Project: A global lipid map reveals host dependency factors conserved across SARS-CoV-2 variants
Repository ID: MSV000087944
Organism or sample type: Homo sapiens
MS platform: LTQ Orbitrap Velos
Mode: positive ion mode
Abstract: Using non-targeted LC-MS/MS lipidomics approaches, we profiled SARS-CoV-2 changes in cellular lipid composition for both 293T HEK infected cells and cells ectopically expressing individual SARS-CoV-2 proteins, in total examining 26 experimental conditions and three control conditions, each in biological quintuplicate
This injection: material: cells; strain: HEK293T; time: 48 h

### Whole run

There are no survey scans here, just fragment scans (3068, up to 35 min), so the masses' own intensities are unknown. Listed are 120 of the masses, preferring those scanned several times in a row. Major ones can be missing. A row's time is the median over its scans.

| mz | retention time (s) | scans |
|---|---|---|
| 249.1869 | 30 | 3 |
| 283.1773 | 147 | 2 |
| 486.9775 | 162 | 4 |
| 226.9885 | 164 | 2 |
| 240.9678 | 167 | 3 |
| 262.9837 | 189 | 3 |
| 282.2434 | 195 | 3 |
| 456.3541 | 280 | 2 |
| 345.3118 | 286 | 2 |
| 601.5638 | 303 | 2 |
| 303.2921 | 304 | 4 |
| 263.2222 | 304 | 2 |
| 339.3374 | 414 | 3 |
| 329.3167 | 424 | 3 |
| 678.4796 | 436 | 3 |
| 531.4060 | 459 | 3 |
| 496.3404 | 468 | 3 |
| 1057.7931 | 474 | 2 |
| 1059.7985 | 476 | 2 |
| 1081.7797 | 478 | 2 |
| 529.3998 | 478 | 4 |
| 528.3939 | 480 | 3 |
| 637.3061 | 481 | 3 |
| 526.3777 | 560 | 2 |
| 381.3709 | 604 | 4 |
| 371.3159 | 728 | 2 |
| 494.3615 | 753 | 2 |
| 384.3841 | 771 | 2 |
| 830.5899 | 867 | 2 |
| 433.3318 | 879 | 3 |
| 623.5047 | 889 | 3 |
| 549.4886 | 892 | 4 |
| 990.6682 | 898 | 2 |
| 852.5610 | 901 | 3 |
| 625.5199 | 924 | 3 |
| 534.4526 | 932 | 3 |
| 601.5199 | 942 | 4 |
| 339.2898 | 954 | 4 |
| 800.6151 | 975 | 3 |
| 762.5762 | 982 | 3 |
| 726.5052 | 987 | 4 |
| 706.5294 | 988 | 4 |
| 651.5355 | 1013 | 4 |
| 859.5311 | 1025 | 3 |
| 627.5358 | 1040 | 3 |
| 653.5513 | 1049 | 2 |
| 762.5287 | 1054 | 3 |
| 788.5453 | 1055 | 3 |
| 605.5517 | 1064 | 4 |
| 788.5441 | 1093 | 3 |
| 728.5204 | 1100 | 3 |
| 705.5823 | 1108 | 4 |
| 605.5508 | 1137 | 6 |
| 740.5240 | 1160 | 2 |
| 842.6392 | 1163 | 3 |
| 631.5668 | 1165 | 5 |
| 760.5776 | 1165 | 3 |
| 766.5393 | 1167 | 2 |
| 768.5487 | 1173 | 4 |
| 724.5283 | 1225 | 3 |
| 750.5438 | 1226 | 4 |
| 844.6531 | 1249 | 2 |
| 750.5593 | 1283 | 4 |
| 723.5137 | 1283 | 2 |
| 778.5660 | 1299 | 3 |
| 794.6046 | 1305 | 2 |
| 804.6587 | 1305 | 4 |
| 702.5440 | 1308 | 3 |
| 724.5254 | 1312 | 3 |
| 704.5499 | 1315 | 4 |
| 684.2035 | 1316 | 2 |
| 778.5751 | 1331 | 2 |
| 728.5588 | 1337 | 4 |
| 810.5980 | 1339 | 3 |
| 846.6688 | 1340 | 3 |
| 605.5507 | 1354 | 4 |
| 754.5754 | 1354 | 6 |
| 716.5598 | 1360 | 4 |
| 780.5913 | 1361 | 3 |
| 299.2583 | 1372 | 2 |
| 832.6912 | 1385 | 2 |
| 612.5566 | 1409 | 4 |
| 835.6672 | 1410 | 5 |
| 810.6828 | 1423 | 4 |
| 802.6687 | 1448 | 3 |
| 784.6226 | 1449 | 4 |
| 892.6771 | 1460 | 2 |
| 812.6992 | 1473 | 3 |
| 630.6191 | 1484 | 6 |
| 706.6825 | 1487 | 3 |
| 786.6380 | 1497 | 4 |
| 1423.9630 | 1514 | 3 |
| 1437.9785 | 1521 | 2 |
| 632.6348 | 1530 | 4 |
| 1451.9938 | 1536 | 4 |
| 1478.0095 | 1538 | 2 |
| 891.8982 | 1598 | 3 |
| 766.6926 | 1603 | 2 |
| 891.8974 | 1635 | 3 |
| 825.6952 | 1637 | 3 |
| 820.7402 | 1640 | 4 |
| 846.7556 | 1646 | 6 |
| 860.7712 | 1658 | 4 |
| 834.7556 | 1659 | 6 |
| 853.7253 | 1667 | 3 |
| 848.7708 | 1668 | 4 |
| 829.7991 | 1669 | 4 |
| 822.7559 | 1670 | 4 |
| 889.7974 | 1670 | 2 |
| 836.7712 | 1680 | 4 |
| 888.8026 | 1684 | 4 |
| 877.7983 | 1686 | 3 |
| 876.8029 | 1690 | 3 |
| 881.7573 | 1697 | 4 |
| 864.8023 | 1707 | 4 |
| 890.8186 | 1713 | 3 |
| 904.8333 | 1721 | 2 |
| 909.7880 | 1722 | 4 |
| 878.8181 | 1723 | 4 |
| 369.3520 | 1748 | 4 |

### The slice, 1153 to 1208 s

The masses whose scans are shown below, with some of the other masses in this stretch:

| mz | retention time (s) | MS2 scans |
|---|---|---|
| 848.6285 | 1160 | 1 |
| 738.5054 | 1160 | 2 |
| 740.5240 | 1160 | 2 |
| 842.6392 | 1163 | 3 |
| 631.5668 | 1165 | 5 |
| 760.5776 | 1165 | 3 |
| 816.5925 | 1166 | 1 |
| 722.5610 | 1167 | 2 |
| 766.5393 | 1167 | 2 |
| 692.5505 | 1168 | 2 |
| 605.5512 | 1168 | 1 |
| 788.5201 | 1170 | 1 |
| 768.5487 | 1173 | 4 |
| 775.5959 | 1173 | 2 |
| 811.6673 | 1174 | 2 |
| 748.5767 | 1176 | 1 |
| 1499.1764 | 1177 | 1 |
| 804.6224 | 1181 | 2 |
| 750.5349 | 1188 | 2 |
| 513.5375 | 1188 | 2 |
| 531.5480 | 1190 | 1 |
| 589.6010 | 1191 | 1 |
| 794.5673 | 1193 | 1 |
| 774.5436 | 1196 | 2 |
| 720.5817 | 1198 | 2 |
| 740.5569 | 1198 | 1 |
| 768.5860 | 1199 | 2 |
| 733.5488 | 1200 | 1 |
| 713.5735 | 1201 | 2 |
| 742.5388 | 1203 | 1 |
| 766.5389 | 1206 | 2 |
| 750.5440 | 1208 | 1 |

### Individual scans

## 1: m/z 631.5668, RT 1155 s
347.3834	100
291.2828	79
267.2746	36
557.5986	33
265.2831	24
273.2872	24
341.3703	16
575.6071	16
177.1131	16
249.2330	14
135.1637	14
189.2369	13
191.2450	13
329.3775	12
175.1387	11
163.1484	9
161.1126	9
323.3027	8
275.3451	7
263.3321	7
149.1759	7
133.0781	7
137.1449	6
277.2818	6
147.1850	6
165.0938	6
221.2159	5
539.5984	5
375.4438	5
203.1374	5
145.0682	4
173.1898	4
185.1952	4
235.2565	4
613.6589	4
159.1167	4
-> Ion formula probably C41H75O4+. A better scan would help confirm this. Some main peaks are unassigned, so the spectrum may be mixed.

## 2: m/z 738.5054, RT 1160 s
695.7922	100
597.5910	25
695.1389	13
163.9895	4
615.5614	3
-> Ion formula probably C39H74NNaO8P+. Some main peaks are unassigned, so the spectrum may be mixed.

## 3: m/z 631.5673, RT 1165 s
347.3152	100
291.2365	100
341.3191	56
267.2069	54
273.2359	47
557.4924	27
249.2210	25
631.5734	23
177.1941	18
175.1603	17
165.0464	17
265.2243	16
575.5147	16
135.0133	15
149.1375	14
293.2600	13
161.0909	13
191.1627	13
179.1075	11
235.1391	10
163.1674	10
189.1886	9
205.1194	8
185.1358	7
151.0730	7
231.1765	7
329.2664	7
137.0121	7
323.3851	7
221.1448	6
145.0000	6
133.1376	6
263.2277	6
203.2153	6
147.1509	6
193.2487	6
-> Ion formula probably C41H75O4+. Some main peaks are unassigned, so the spectrum may be mixed.

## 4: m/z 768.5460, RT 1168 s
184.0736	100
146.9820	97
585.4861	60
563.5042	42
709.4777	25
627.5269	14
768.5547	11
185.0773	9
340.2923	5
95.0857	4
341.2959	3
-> Ion formula probably C43H77NO8P+. What was isolated is the M+2 isotope of that ion.

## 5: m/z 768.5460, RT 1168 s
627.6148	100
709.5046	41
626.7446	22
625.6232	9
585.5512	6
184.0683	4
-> The ion is C43H77NO8P+. What was isolated is the M+2 isotope of that ion.

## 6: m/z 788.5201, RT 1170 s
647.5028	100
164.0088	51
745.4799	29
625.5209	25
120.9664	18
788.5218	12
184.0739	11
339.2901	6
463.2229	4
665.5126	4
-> Ion formula probably C43H76NNaO8P+. Confidence 0.84. Class: Glycerophospholipids.
Peak formulas, by exact mass:
164.0088: C2H8NNaO4P+
339.2901: C21H39O3+
463.2229: C23H37NaO6P+
625.5209: C41H69O4+ (C2H7NNaO4P lost)
745.4799: C41H71NaO8P+ (C2H5N lost)
788.5218: precursor

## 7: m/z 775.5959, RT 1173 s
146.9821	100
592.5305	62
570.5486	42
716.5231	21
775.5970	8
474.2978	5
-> Ion formula probably C42H84N2O8P+. Confidence 0.82. Class: Glycerophospholipids. A better scan would help confirm this.
Peak formulas, by exact mass:
474.2978: C24H45NO6P+
570.5486: C38H70N2O+•
592.5305: C37H70NO4+ (C5H14NO4P lost)
716.5231: C39H75NO8P+ (C3H9N lost)
775.5970: precursor

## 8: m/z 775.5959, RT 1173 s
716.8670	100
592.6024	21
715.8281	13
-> Ion formula probably C42H84N2O8P+. A better scan would help confirm this. Some main peaks are unassigned, so the spectrum may be mixed.

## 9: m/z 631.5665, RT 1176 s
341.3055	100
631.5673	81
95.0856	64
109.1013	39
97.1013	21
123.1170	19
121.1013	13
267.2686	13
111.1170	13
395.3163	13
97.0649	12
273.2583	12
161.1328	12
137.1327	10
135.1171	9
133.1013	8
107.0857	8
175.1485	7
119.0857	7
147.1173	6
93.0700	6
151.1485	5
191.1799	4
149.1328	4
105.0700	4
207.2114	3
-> C41H75O4+; most likely C41H76O5 as [M+H-H2O]+. No structure assigned. Confidence 0.91. Class: Glycerolipids.
Peak formulas, by exact mass:
93.0700: C7H9+
95.0856: C7H11+
97.0649: C6H9O+
97.1013: C7H13+
107.0857: C8H11+
109.1013: C8H13+
111.1170: C8H15+
119.0857: C9H11+
121.1013: C9H13+
123.1170: C9H15+
133.1013: C10H13+
135.1171: C10H15+
137.1327: C10H17+
147.1173: C11H15+
149.1328: C11H17+
151.1485: C11H19+
161.1328: C12H17+
175.1485: C13H19+
191.1799: C14H23+
267.2686: C18H35O+
273.2583: C20H33+
341.3055: C21H41O3+
395.3163: C24H43O4+
631.5673: precursor

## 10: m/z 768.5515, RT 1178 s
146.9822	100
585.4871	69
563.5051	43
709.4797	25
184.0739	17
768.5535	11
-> C41H80NNaO8P+; most likely C41H80NO8P as [M+Na]+. No structure assigned. Confidence 0.74. Class: Glycerophospholipids.
Peak formulas, by exact mass:
146.9822: C2H5NaO4P+
563.5051: C36H67O4+
709.4797: C38H71NaO8P+ (C3H9N lost)
768.5535: precursor

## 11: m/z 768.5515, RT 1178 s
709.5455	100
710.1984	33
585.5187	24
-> Ion formula probably C41H80NNaO8P+. A better scan would help confirm this.

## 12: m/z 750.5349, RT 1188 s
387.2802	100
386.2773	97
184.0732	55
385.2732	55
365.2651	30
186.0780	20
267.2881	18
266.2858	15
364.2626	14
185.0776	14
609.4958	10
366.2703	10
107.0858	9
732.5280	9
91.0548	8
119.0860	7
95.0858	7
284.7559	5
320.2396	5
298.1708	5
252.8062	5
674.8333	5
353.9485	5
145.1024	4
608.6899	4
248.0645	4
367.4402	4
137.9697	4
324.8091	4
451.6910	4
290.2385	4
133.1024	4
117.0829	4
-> By mass alone: 119.0860 C9H11+, 107.0858 C8H11+, 95.0858 C7H11+, 91.0548 C7H7+.

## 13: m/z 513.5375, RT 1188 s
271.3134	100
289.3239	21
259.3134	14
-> Reads as inorganic or metal-containing ion. A better scan would help confirm this. Confidence 0.78.

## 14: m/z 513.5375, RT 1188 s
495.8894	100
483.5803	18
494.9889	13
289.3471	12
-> Reads as inorganic or metal-containing ion. Confidence 0.65.

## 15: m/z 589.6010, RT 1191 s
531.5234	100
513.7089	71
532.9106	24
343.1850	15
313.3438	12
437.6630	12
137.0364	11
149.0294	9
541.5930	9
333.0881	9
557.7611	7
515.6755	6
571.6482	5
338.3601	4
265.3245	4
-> Reads as inorganic or metal-containing ion. Confidence 0.65.

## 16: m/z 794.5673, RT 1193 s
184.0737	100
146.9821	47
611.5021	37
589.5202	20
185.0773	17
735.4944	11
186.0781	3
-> Ion formula probably C43H82NNaO8P+. Confidence 0.67. Class: Glycerophospholipids.
Peak formulas, by exact mass:
146.9821: C2H5NaO4P+
589.5202: C38H69O4+
735.4944: C40H73NaO8P+ (C3H9N lost)

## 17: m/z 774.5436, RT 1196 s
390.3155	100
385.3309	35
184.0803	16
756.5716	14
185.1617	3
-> Ion formula probably C45H77NO7P+. Confidence 0.61.
Peak formulas, by exact mass:
385.3309: C23H45O4+
390.3155: C28H40N+

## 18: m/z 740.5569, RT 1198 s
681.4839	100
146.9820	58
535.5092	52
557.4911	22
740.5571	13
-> A weak lead: PC O-32:1, C40H80NO7P, [M+Na]+. Confidence 0.55.
Peak formulas, by exact mass:
146.9820: C2H5NaO4P+
535.5092: C35H67O3+
557.4911: C35H66NaO3+ (C5H14NO4P lost)
681.4839: C37H71NaO7P+ (C3H9N lost)
740.5571: precursor

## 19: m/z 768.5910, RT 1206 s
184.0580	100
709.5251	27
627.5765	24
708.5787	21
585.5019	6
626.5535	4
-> Ion formula probably C44H83NO7P+. A better scan would help confirm this.

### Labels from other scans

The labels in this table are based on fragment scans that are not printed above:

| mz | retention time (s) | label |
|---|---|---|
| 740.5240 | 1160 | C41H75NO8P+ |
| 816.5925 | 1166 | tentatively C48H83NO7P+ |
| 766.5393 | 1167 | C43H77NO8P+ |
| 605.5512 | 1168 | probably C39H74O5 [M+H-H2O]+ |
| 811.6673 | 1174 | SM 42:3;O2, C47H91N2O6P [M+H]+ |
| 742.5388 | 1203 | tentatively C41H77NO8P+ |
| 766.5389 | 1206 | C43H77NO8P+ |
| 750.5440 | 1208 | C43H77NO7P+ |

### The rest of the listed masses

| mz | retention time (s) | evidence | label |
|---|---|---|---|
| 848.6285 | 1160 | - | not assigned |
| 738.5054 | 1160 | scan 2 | tentatively C39H74NNaO8P+ (the spectrum may be mixed) |
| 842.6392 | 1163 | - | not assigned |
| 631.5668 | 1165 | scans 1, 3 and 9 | probably C41H76O5 [M+H-H2O]+ |
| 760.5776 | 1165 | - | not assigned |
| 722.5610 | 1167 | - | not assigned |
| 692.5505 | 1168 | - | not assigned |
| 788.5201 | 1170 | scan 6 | tentatively C43H76NNaO8P+ |
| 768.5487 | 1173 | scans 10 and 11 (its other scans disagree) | probably C41H80NO8P [M+Na]+ |
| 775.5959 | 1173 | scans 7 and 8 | tentatively C42H84N2O8P+ |
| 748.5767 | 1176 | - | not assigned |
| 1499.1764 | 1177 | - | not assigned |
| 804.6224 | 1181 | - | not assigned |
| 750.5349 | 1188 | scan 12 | not assigned |
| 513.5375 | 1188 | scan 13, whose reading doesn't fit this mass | not assigned |
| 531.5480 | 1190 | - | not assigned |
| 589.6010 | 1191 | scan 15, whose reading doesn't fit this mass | not assigned |
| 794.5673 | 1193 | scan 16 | tentatively C43H82NNaO8P+ |
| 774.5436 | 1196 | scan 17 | tentatively C45H77NO7P+ |
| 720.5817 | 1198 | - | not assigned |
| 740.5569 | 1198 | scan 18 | tentatively PC O-32:1, C40H80NO7P [M+Na]+ |
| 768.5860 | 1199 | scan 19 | tentatively C44H83NO7P+ |
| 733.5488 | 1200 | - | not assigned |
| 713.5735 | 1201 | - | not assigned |